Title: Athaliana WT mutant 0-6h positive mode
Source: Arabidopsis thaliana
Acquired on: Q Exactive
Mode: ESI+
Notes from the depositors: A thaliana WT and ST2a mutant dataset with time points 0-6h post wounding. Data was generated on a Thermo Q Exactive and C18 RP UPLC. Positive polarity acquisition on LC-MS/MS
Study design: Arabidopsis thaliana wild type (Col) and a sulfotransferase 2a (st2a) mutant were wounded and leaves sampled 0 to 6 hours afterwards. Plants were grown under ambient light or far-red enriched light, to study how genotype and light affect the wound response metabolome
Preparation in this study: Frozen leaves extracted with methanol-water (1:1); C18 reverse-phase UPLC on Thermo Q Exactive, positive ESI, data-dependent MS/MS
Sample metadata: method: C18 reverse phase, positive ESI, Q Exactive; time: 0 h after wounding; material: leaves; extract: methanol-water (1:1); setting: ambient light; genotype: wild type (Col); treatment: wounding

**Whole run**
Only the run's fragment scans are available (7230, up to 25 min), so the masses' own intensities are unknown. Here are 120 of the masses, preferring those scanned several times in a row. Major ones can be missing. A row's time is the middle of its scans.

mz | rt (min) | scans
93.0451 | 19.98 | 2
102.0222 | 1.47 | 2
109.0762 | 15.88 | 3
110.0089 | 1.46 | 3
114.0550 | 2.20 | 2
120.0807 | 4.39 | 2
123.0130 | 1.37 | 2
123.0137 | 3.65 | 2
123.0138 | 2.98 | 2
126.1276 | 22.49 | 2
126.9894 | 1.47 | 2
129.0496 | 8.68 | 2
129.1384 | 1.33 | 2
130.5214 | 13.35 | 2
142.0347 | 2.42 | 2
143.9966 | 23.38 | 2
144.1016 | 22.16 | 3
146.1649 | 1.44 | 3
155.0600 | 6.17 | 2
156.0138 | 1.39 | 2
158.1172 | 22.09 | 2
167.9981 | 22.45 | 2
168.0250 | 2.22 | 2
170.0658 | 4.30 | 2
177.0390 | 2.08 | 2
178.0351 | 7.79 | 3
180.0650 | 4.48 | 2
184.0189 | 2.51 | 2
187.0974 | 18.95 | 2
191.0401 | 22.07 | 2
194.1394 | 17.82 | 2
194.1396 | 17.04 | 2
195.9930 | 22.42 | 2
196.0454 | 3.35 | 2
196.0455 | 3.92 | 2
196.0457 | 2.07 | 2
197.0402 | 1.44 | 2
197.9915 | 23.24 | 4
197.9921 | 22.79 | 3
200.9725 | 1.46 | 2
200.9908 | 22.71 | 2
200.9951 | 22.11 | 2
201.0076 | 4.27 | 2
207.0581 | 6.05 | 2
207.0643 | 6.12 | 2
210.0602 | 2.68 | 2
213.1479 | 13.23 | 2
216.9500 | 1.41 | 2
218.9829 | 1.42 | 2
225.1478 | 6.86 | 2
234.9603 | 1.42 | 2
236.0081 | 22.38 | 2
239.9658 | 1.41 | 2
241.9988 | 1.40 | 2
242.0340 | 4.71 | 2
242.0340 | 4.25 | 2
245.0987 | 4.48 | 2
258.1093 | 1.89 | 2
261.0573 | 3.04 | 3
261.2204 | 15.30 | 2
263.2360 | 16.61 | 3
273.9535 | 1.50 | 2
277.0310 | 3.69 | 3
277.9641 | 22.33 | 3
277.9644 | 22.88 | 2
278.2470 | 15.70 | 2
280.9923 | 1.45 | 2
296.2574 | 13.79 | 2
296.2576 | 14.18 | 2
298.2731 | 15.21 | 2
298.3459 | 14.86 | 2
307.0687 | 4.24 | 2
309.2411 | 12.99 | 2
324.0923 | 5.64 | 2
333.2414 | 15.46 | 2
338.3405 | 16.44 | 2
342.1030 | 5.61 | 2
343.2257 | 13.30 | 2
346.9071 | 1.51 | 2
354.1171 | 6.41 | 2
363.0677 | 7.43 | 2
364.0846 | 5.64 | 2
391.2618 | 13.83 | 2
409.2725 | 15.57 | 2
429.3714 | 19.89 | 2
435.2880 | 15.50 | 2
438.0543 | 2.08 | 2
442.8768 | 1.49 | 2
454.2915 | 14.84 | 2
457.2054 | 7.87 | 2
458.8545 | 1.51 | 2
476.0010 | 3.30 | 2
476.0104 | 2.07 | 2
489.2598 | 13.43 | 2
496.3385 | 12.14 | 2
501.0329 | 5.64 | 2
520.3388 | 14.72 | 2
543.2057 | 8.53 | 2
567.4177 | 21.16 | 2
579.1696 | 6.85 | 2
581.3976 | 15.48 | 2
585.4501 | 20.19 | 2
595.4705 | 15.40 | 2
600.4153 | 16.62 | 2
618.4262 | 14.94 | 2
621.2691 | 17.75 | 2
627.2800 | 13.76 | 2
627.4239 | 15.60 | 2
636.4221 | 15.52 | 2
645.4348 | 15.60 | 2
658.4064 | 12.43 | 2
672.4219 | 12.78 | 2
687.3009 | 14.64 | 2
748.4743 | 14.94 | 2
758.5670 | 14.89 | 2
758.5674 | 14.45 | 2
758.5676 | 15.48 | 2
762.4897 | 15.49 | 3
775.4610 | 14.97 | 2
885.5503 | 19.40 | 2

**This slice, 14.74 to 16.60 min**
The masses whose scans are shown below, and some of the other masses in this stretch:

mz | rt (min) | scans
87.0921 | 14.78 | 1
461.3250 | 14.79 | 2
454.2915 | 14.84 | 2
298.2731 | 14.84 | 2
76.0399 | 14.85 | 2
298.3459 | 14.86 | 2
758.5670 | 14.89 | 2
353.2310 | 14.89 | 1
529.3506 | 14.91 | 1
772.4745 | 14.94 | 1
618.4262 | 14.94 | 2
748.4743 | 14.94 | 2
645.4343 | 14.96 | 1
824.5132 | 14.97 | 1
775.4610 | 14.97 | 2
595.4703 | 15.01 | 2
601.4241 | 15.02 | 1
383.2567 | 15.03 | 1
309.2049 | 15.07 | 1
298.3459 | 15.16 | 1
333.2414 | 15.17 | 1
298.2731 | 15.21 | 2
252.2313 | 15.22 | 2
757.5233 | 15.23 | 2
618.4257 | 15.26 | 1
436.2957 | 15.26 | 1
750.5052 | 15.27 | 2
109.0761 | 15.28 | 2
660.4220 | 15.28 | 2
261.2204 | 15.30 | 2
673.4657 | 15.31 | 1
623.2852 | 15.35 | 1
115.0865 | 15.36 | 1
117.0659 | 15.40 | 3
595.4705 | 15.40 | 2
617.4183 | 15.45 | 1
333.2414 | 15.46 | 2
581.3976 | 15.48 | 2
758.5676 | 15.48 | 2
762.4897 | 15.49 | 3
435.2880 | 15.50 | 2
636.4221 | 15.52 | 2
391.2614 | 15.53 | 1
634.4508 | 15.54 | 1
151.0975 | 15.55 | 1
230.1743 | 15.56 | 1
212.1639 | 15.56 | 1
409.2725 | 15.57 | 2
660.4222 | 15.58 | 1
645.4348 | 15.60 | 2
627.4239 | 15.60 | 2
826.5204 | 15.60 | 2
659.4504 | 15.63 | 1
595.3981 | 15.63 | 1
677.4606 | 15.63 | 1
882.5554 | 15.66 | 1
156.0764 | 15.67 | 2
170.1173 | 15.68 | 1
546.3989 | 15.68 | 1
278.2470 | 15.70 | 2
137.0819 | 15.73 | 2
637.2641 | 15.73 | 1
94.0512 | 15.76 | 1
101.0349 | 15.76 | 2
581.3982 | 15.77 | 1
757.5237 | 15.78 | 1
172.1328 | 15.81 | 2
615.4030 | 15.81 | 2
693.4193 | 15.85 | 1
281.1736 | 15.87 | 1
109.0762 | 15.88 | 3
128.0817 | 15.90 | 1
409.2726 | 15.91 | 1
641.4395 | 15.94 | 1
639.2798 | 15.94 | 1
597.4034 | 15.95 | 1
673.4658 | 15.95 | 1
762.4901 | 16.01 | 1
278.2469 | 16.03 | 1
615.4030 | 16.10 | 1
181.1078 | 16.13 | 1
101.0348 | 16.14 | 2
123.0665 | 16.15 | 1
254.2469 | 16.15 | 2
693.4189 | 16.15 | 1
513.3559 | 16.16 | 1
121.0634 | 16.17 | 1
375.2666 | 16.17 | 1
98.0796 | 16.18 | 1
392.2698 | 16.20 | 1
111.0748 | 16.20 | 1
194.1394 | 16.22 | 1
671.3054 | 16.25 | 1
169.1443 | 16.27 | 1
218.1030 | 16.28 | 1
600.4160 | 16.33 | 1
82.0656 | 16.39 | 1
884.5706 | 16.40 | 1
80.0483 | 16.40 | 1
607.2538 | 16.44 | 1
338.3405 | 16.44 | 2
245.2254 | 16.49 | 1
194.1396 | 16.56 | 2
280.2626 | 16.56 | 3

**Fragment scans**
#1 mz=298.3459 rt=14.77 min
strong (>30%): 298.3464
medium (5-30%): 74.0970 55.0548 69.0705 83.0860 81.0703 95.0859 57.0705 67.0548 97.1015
The ion is C20H44N+. Confidence 1.00.
Ranked candidates for C20H44N [M]+:
  Ethyl-hexadecyl-dimethylammonium, CCCCCCCCCCCCCCCC[N+](C)(C)CC: 0.15
  not listed: 0.85
Assigned peaks:
  55.0548 C4H7+
  57.0705 C4H9+
  69.0705 C5H9+
  74.0970 C4H12N+
  83.0860 C6H11+
  97.1015 C7H13+
  298.3464 C20H44N+ (precursor)

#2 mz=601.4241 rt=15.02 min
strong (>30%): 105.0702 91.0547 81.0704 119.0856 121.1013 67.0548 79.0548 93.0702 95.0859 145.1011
The ion is C40H57O4+. Confidence 0.99.
Assigned peaks:
  67.0548 C5H7+
  79.0548 C6H7+
  81.0704 C6H9+
  91.0547 C7H7+
  93.0702 C7H9+
  95.0859 C7H11+
  105.0702 C8H9+
  119.0856 C9H11+
  121.1013 C9H13+
  145.1011 C11H13+

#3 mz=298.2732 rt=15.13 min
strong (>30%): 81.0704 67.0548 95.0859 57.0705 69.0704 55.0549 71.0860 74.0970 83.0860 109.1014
The ion is C18H36NO2+. Confidence 1.00.
Assigned peaks:
  55.0549 C4H7+
  57.0705 C4H9+
  67.0548 C5H7+
  69.0704 C5H9+
  71.0860 C5H11+
  81.0704 C6H9+
  83.0860 C6H11+
  95.0859 C7H11+
  109.1014 C8H13+

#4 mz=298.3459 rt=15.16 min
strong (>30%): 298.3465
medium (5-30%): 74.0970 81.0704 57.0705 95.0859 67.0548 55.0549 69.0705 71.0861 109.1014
The ion is C20H44N+. Confidence 1.00.
Ranked candidates for C20H44N [M]+:
  Ethyl-hexadecyl-dimethylammonium, CCCCCCCCCCCCCCCC[N+](C)(C)CC: 0.15
  not listed: 0.85
Assigned peaks:
  55.0549 C4H7+
  57.0705 C4H9+
  69.0705 C5H9+
  71.0861 C5H11+
  74.0970 C4H12N+
  298.3465 C20H44N+ (precursor)

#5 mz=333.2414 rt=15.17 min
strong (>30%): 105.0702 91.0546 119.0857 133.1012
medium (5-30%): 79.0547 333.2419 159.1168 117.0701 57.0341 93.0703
The ion is C21H33O3+. Confidence 0.99.
Assigned peaks:
  57.0341 C3H5O+
  79.0547 C6H7+
  91.0546 C7H7+
  93.0703 C7H9+
  105.0702 C8H9+
  117.0701 C9H9+
  119.0857 C9H11+
  133.1012 C10H13+
  159.1168 C12H15+
  333.2419 C21H33O3+ (precursor)

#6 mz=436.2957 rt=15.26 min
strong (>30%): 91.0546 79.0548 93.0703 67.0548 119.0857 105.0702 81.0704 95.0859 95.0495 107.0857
Formula only (level 4): ion C27H38N3O2+; adduct uncertain.
Assigned peaks:
  67.0548 C5H7+
  79.0548 C6H7+
  81.0704 C6H9+
  91.0546 C7H7+
  93.0703 C7H9+
  95.0495 C6H7O+
  95.0859 C7H11+
  105.0702 C8H9+
  107.0857 C8H11+
  119.0857 C9H11+

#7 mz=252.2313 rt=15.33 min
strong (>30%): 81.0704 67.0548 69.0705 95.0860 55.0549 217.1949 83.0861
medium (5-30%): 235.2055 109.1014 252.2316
Tentatively the lipid FA 16:2 amide (C16H29NO, [M+H]+). Confidence 0.55.
Assigned peaks:
  55.0549 C4H7+
  67.0548 C5H7+
  69.0705 C5H9+
  81.0704 C6H9+
  83.0861 C6H11+
  95.0860 C7H11+
  109.1014 C8H13+
  217.1949 C16H25+
  235.2055 C16H27O+
  252.2316 C16H30NO+ (precursor)

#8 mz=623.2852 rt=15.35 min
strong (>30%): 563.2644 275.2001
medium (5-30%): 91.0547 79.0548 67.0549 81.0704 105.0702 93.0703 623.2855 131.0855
Tentative composition C36H39N4O6+. This ion alone may not settle the call. Confidence 0.83.
Assigned peaks:
  67.0549 C5H7+
  79.0548 C6H7+
  81.0704 C6H9+
  91.0547 C7H7+
  93.0703 C7H9+
  105.0702 C8H9+
  131.0855 C10H11+
  275.2001 C16H25N3O+•
  623.2855 C36H39N4O6+ (precursor)

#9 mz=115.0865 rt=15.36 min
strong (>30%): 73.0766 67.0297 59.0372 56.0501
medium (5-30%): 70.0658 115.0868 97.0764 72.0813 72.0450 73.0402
Likely formula C5H10N2O ([M+H]+, ion C5H11N2O+). Confidence 0.90.
Assigned peaks:
  56.0501 C3H6N+
  67.0297 C3H3N2+
  70.0658 C4H8N+
  72.0450 C3H6NO+
  72.0813 C4H10N+
  73.0402 C2H5N2O+
  73.0766 C3H9N2+
  97.0764 C5H9N2+
  115.0868 C5H11N2O+ (precursor)

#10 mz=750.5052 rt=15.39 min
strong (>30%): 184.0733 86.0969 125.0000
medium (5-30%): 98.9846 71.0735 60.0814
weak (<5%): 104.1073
phosphatidylcholine; PC 34:6; C42H72NO8P; [M+H]+.
Assigned peaks:
  60.0814 C3H10N+
  86.0969 C5H12N+
  98.9846 H4O4P+
  125.0000 C2H6O4P+
  184.0733 C5H15NO4P+

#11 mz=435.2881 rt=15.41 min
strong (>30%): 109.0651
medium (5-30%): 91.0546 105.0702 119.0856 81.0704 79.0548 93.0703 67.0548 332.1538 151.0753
Tentative composition C29H39O3+. Confidence 0.77.
Assigned peaks:
  67.0548 C5H7+
  79.0548 C6H7+
  81.0704 C6H9+
  91.0546 C7H7+
  93.0703 C7H9+
  105.0702 C8H9+
  109.0651 C7H9O+
  119.0856 C9H11+
  151.0753 C9H11O2+

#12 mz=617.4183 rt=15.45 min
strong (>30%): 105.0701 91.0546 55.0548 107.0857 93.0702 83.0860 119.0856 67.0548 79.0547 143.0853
Tentative composition C40H57O5+. Confidence 0.77.
Assigned peaks:
  55.0548 C4H7+
  67.0548 C5H7+
  79.0547 C6H7+
  83.0860 C6H11+
  91.0546 C7H7+
  93.0702 C7H9+
  105.0701 C8H9+
  107.0857 C8H11+
  119.0856 C9H11+
  143.0853 C11H11+

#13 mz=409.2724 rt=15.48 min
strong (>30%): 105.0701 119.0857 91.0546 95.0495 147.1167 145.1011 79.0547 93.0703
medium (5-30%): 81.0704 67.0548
The ion is C27H37O3+. Confidence 0.99.
Assigned peaks:
  67.0548 C5H7+
  79.0547 C6H7+
  81.0704 C6H9+
  91.0546 C7H7+
  93.0703 C7H9+
  95.0495 C6H7O+
  105.0701 C8H9+
  119.0857 C9H11+
  145.1011 C11H13+
  147.1167 C11H15+

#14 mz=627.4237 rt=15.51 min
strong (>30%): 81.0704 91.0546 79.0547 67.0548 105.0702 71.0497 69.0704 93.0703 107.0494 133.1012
The ion is C38H59O7+. This ion alone may not settle the call. Confidence 0.91.
Assigned peaks:
  67.0548 C5H7+
  69.0704 C5H9+
  71.0497 C4H7O+
  79.0547 C6H7+
  81.0704 C6H9+
  91.0546 C7H7+
  93.0703 C7H9+
  105.0702 C8H9+
  107.0494 C7H7O+
  133.1012 C10H13+

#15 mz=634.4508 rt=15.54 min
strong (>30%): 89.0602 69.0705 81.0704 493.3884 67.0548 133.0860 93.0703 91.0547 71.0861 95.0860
[M+NH4]+ of C33H60O10; probably Nonoxynol-9, CCCCCCCCCc1ccc(OCCOCCOCCOCCOCCOCCOCCOCCOCCO)cc1 or a near isomer. Confidence 0.73.
Ranked candidates for C33H60O10 [M+NH4]+:
  Nonoxynol-9, CCCCCCCCCc1ccc(OCCOCCOCCOCCOCCOCCOCCOCCOCCO)cc1: 0.13
  not listed: 0.87
Assigned peaks:
  67.0548 C5H7+
  69.0705 C5H9+
  71.0861 C5H11+
  81.0704 C6H9+
  89.0602 C4H9O2+
  91.0547 C7H7+
  93.0703 C7H9+
  95.0860 C7H11+
  133.0860 C6H13O3+
  493.3884 C30H53O5+

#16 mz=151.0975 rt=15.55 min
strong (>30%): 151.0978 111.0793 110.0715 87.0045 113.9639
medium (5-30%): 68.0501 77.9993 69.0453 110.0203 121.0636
The ion is C7H11N4+. Confidence 0.94.
Assigned peaks:
  68.0501 C4H6N+
  69.0453 C3H5N2+
  110.0715 C5H8N3+
  121.0636 C6H7N3+•
  151.0978 C7H11N4+ (precursor)

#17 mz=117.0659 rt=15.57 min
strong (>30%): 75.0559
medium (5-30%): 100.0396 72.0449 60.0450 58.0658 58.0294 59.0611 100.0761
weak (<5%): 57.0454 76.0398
Likely formula C4H8N2O2 ([M+H]+, ion C4H9N2O2+). Confidence 0.88.
Ranked candidates for C4H8N2O2 [M+H]+:
  N-acetyl-2-aminoacetamide, CC(=O)NC(=O)CN: 0.11
  N-Acetylglycinamide, CC(=O)NCC(N)=O: 0.09
  not listed: 0.80
Assigned peaks:
  57.0454 C2H5N2+
  58.0294 C2H4NO+
  58.0658 C3H8N+
  59.0611 C2H7N2+
  60.0450 C2H6NO+
  72.0449 C3H6NO+
  75.0559 C2H7N2O+
  76.0398 C2H6NO2+
  100.0396 C4H6NO2+

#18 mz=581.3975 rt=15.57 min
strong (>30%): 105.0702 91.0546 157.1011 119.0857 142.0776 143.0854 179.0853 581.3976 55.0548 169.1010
Formula candidates: C40H53O3+, score 0.83. The first would be C40H52O3 as [M+H]+. Assuming C40H53O3+: fragments: 179.0853 C14H11+, 169.1010 C13H13+, 157.1011 C12H13+, 143.0854 C11H11+, 119.0857 C9H11+, 105.0702 C8H9+, 91.0546 C7H7+, 55.0548 C4H7+. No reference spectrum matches. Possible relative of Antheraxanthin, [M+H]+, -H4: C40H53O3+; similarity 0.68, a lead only.

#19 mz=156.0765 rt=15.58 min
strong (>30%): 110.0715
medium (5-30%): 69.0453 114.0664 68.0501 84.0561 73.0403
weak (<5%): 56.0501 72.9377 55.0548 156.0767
Likely formula C6H9N3O2 ([M+H]+, ion C6H10N3O2+). Confidence 0.89.
Assigned peaks:
  55.0548 C4H7+
  56.0501 C3H6N+
  68.0501 C4H6N+
  69.0453 C3H5N2+
  73.0403 C2H5N2O+
  84.0561 C3H6N3+
  110.0715 C5H8N3+
  114.0664 C4H8N3O+
  156.0767 C6H10N3O2+ (precursor)

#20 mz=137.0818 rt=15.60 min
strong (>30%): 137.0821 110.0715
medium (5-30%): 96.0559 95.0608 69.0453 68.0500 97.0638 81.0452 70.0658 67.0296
The ion is C6H9N4+. Confidence 1.00.
Assigned peaks:
  67.0296 C3H3N2+
  68.0500 C4H6N+
  69.0453 C3H5N2+
  70.0658 C4H8N+
  81.0452 C4H5N2+
  95.0608 C5H7N2+
  96.0559 C4H6N3+
  110.0715 C5H8N3+
  137.0821 C6H9N4+ (precursor)

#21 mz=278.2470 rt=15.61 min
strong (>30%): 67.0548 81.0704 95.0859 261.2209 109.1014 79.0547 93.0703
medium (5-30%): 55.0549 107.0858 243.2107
The ion is C18H32NO+. Confidence 0.98.
Assigned peaks:
  55.0549 C4H7+
  67.0548 C5H7+
  79.0547 C6H7+
  81.0704 C6H9+
  93.0703 C7H9+
  95.0859 C7H11+
  107.0858 C8H11+
  109.1014 C8H13+
  243.2107 C18H27+

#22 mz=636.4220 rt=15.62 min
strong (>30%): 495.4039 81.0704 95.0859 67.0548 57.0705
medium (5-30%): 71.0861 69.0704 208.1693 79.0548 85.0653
Tentatively the lipid PE 27:1;O (C32H62NO9P, [M+H]+). Confidence 0.94.
Assigned peaks:
  57.0705 C4H9+
  67.0548 C5H7+
  69.0704 C5H9+
  71.0861 C5H11+
  79.0548 C6H7+
  81.0704 C6H9+
  85.0653 C5H9O+
  95.0859 C7H11+
  208.1693 C13H22NO+
  495.4039 C30H55O5+

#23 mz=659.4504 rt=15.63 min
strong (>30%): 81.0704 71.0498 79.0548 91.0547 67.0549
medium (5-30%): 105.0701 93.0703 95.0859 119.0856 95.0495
Tentative composition C39H63O8+. Confidence 0.59.
Assigned peaks:
  67.0549 C5H7+
  71.0498 C4H7O+
  79.0548 C6H7+
  81.0704 C6H9+
  91.0547 C7H7+
  93.0703 C7H9+
  95.0495 C6H7O+
  95.0859 C7H11+
  105.0701 C8H9+
  119.0856 C9H11+

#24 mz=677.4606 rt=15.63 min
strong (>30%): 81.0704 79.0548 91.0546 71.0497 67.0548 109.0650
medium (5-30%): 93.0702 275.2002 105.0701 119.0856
Formula candidates: C39H65O9+, score 0.83. The first would be C39H64O9 as [M+H]+. Assuming C39H65O9+: peaks explained: 275.2002 C18H27O2+, 119.0856 C9H11+, 109.0650 C7H9O+, 105.0701 C8H9+, 93.0702 C7H9+, 91.0546 C7H7+, 81.0704 C6H9+, 79.0548 C6H7+, 71.0497 C4H7O+, 67.0548 C5H7+. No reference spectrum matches.

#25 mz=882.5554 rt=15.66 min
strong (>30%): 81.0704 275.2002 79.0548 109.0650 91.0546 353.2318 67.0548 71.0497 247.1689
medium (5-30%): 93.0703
Fragments with one fitting formula: 109.0650 C7H9O+, 93.0703 C7H9+, 91.0546 C7H7+, 81.0704 C6H9+, 79.0548 C6H7+, 71.0497 C4H7O+, 67.0548 C5H7+. Formula: undetermined. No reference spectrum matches.

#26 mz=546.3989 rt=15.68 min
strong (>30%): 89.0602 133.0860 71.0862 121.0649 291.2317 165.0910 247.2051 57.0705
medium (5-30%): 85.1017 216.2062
Tentatively CCCCCCCCCc1ccc(OCCOCCOCCOCCOCCOCCOCCO)cc1 or a related isomer (C29H52O8, [M+NH4]+). Confidence 0.52. Likely class: Phenol ethers.
Ranked candidates for C29H52O8 [M+NH4]+:
  CCCCCCCCCc1ccc(OCCOCCOCCOCCOCCOCCOCCO)cc1: 0.46
  CCCCCCC(C)(C)c1ccc(OCCOCCOCCOCCOCCOCCOCCO)cc1: 0.09
  CCC(C)CCC(CC)c1ccc(OCCOCCOCCOCCOCCOCCOCCO)cc1: 0.04
  not listed: 0.41
Assigned peaks:
  57.0705 C4H9+
  71.0862 C5H11+
  85.1017 C6H13+
  121.0649 C8H9O+
  165.0910 C10H13O2+
  291.2317 C19H31O2+

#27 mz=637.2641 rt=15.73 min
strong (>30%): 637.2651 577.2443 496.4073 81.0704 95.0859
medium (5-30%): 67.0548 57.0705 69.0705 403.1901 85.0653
Likely formula C36H36N4O7 ([M+H]+, ion C36H37N4O7+). This scan alone may not settle the call. Confidence 0.75.
Assigned peaks:
  57.0705 C4H9+
  67.0548 C5H7+
  69.0705 C5H9+
  81.0704 C6H9+
  85.0653 C5H9O+
  95.0859 C7H11+
  577.2443 C34H33N4O5+
  637.2651 C36H37N4O7+ (precursor)

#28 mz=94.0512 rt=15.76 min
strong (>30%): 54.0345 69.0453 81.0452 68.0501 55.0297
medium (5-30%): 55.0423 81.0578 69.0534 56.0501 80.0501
Fragments with one fitting formula: 81.0452 C4H5N2+, 80.0501 C5H6N+, 56.0501 C3H6N+. Formula: undetermined. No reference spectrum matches.

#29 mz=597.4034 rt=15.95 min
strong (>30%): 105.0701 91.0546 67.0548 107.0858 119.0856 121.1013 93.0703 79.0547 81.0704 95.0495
Fragments with one fitting formula: 121.1013 C9H13+, 119.0856 C9H11+, 107.0858 C8H11+, 105.0701 C8H9+, 95.0495 C6H7O+, 93.0703 C7H9+, 91.0546 C7H7+, 81.0704 C6H9+, 79.0547 C6H7+, 67.0548 C5H7+. Formula candidates: C39H53N2O3+, score 0.40. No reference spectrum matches.

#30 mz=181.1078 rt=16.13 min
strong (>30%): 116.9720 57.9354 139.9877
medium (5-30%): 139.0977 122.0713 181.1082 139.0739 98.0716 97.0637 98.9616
The ion is C8H13N4O+. This ion alone may not settle the call. Much of the strong signal is not assigned to this ion.

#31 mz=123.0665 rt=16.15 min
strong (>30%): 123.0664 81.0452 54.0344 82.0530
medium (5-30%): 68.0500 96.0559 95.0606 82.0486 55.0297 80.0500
Neutral losses: HCN to 96.0559. Formula candidates: C5H7N4+, score 0.72. The first would be C5H6N4 as [M+H]+. Assuming C5H7N4+: peaks explained: 96.0559 C4H6N3+, 81.0452 C4H5N2+, 68.0500 C4H6N+, 55.0297 C2H3N2+, 54.0344 C3H4N+. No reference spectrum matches.

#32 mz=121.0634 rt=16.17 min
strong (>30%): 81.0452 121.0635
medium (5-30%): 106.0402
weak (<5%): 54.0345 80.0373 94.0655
Fragments with one fitting formula: 106.0402 C5H4N3+, 81.0452 C4H5N2+. Formula: undetermined. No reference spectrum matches.

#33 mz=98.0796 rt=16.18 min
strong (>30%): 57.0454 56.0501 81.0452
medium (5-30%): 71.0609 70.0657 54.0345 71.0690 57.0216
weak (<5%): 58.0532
Formula: undetermined. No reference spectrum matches.

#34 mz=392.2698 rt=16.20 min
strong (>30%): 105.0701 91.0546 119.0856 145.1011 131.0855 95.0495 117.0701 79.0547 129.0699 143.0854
Fragments with one fitting formula: 145.1011 C11H13+, 143.0854 C11H11+, 131.0855 C10H11+, 129.0699 C10H9+, 119.0856 C9H11+, 117.0701 C9H9+, 105.0701 C8H9+, 95.0495 C6H7O+, 91.0546 C7H7+, 79.0547 C6H7+. Formula candidates: C25H34N3O+, score 0.18; C23H39NO2P+, score 0.12. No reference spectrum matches.

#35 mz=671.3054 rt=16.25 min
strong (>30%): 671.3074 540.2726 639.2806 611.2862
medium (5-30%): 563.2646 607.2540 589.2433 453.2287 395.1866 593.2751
Likely formula C37H42N4O8 ([M+H]+, ion C37H43N4O8+). Confidence 0.78.
Assigned peaks:
  540.2726 C29H38N3O7+
  589.2433 C32H35N3O8+•
  611.2862 C35H39N4O6+
  639.2806 C36H39N4O7+
  671.3074 C37H43N4O8+ (precursor)

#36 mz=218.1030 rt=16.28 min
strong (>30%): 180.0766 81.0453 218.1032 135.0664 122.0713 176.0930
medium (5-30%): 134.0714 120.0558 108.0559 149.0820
Tentative composition C10H12N5O+. This ion alone may not settle the call. Confidence 0.90.
Assigned peaks:
  81.0453 C4H5N2+
  108.0559 C5H6N3+
  120.0558 C6H6N3+
  122.0713 C6H8N3+
  134.0714 C7H8N3+
  135.0664 C6H7N4+
  149.0820 C7H9N4+
  176.0930 C8H10N5+
  218.1032 C10H12N5O+ (precursor)

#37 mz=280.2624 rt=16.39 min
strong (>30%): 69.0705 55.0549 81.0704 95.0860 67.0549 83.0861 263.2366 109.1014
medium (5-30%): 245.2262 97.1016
Tentatively the lipid FA 18:2 amide (C18H33NO, [M+H]+). Confidence 0.66.
Assigned peaks:
  55.0549 C4H7+
  67.0549 C5H7+
  69.0705 C5H9+
  81.0704 C6H9+
  83.0861 C6H11+
  95.0860 C7H11+
  97.1016 C7H13+
  109.1014 C8H13+
  245.2262 C18H29+
  263.2366 C18H31O+

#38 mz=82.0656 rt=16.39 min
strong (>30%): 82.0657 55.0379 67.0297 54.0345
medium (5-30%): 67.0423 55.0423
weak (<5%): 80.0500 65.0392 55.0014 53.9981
Likely formula C5H7N ([M+H]+, ion C5H8N+).

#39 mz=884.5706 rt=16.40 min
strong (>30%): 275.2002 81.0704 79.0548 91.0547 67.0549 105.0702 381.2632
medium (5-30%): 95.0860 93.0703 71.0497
Likely formula C47H78O14 ([M+NH4]+, ion C47H82NO14+). Confidence 0.83.
Assigned peaks:
  67.0549 C5H7+
  71.0497 C4H7O+
  79.0548 C6H7+
  81.0704 C6H9+
  91.0547 C7H7+
  93.0703 C7H9+
  95.0860 C7H11+
  105.0702 C8H9+
  275.2002 C18H27O2+
  381.2632 C22H37O5+

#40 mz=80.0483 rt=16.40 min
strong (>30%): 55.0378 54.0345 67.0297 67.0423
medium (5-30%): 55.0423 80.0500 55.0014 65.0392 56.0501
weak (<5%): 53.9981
Fragments with one fitting formula: 65.0392 C5H5+, 56.0501 C3H6N+, 54.0345 C3H4N+. Formula: undetermined. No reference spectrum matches.

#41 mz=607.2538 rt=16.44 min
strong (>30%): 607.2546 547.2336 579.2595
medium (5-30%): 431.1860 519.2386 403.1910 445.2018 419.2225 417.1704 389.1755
Likely formula C35H34N4O6 ([M+H]+, ion C35H35N4O6+). Confidence 0.89. Likely class: Tetrapyrroles and derivatives.
Assigned peaks:
  389.1755 C25H25O4+
  403.1910 C26H27O4+
  417.1704 C26H25O5+
  419.2225 C27H31O4+
  431.1860 C27H27O5+
  547.2336 C33H31N4O4+
  579.2595 C34H35N4O5+
  607.2546 C35H35N4O6+ (precursor)

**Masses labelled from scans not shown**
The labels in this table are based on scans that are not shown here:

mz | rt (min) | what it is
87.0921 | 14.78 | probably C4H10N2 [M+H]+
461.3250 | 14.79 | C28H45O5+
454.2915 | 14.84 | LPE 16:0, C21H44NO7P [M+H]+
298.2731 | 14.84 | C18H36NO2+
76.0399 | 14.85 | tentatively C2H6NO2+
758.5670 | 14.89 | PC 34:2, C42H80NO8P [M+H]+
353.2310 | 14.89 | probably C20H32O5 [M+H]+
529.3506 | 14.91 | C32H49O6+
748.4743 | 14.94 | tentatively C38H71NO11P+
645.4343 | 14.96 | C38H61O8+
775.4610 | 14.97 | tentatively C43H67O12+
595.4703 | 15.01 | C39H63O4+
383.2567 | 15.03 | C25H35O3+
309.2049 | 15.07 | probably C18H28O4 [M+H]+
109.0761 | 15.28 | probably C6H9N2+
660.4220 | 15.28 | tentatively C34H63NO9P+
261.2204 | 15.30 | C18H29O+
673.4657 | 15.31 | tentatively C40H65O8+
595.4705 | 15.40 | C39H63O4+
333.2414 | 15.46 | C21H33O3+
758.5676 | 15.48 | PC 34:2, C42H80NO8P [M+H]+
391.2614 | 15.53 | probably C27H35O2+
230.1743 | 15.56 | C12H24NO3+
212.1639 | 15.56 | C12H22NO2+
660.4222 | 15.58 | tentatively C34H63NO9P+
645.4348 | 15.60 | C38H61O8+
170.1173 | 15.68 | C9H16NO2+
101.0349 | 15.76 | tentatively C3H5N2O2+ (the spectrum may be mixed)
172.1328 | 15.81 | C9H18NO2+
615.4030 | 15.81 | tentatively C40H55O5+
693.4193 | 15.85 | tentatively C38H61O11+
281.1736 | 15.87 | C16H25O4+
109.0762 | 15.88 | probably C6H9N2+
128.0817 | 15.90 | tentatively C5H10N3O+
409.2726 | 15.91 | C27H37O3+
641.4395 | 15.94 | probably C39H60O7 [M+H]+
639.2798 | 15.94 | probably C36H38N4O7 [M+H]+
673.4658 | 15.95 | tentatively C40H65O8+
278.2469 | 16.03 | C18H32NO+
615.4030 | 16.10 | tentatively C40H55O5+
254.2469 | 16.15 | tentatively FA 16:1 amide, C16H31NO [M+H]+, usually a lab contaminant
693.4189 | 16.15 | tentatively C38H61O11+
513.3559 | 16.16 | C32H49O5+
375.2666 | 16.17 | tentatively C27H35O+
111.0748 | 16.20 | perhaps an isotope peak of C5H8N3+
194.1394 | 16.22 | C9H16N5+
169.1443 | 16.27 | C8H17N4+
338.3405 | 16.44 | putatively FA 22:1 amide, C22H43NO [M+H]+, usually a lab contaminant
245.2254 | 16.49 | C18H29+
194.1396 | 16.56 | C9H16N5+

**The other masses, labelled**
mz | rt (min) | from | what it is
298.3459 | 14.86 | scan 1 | C20H44N+
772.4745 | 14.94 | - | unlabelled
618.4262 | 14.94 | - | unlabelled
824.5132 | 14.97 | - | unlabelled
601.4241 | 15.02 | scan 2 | C40H57O4+
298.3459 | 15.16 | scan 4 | C20H44N+
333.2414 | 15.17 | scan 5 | C21H33O3+
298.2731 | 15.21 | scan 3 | C18H36NO2+
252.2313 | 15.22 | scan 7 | tentatively FA 16:2 amide, C16H29NO [M+H]+
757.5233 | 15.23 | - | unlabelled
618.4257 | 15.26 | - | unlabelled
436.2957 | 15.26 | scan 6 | C27H38N3O2+
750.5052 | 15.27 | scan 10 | PC 34:6, C42H72NO8P [M+H]+
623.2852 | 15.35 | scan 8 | tentatively C36H39N4O6+
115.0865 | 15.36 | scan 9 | probably C5H10N2O [M+H]+
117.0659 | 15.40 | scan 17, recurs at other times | probably C4H8N2O2 [M+H]+ (perhaps background, or a peak's tail)
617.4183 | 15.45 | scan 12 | tentatively C40H57O5+
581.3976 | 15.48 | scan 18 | unlabelled
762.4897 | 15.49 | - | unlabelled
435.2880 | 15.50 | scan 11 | tentatively C29H39O3+
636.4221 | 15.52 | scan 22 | tentatively PE 27:1;O, C32H62NO9P [M+H]+
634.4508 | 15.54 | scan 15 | likely Nonoxynol-9 or an isomer, C33H60O10 [M+NH4]+, usually a lab contaminant
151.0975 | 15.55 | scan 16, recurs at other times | C7H11N4+ (perhaps background, or a peak's tail)
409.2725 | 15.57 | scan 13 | C27H37O3+
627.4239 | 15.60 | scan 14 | probably C38H59O7+
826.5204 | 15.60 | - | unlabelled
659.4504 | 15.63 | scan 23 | tentatively C39H63O8+
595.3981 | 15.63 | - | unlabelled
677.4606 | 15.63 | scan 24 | unlabelled
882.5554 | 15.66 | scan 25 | unlabelled
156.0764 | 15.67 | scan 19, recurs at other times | probably C6H9N3O2 [M+H]+ (perhaps background, or a peak's tail)
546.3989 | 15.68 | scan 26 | tentatively CCCCCCCCCc1ccc(OCCOCCOCCOCCOCCOCCOCCO)cc1 or an isomer, C29H52O8 [M+NH4]+, usually a lab contaminant
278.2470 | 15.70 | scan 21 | C18H32NO+
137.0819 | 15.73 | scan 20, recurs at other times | C6H9N4+ (perhaps background, or a peak's tail)
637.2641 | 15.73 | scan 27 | probably C36H36N4O7 [M+H]+
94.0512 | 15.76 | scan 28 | unlabelled
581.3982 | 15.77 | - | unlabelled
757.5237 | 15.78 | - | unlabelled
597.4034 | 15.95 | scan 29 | unlabelled
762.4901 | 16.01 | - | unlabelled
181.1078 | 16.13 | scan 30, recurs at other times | probably C8H13N4O+ (the spectrum may be mixed) (perhaps background, or a peak's tail)
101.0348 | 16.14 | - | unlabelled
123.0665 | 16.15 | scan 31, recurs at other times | unlabelled (perhaps background, or a peak's tail)
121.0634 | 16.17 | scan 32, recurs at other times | unlabelled (perhaps background, or a peak's tail)
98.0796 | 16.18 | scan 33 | unlabelled
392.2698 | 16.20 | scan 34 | unlabelled
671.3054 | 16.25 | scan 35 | probably C37H42N4O8 [M+H]+
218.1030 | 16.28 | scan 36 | tentatively C10H12N5O+
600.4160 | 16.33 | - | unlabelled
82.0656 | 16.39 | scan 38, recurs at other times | probably C5H7N [M+H]+ (perhaps background, or a peak's tail)
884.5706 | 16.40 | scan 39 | probably C47H78O14 [M+NH4]+
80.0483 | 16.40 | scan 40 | unlabelled
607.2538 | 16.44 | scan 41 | probably C35H34N4O6 [M+H]+
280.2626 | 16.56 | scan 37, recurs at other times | tentatively FA 18:2 amide, C18H33NO [M+H]+ (perhaps background, or a peak's tail)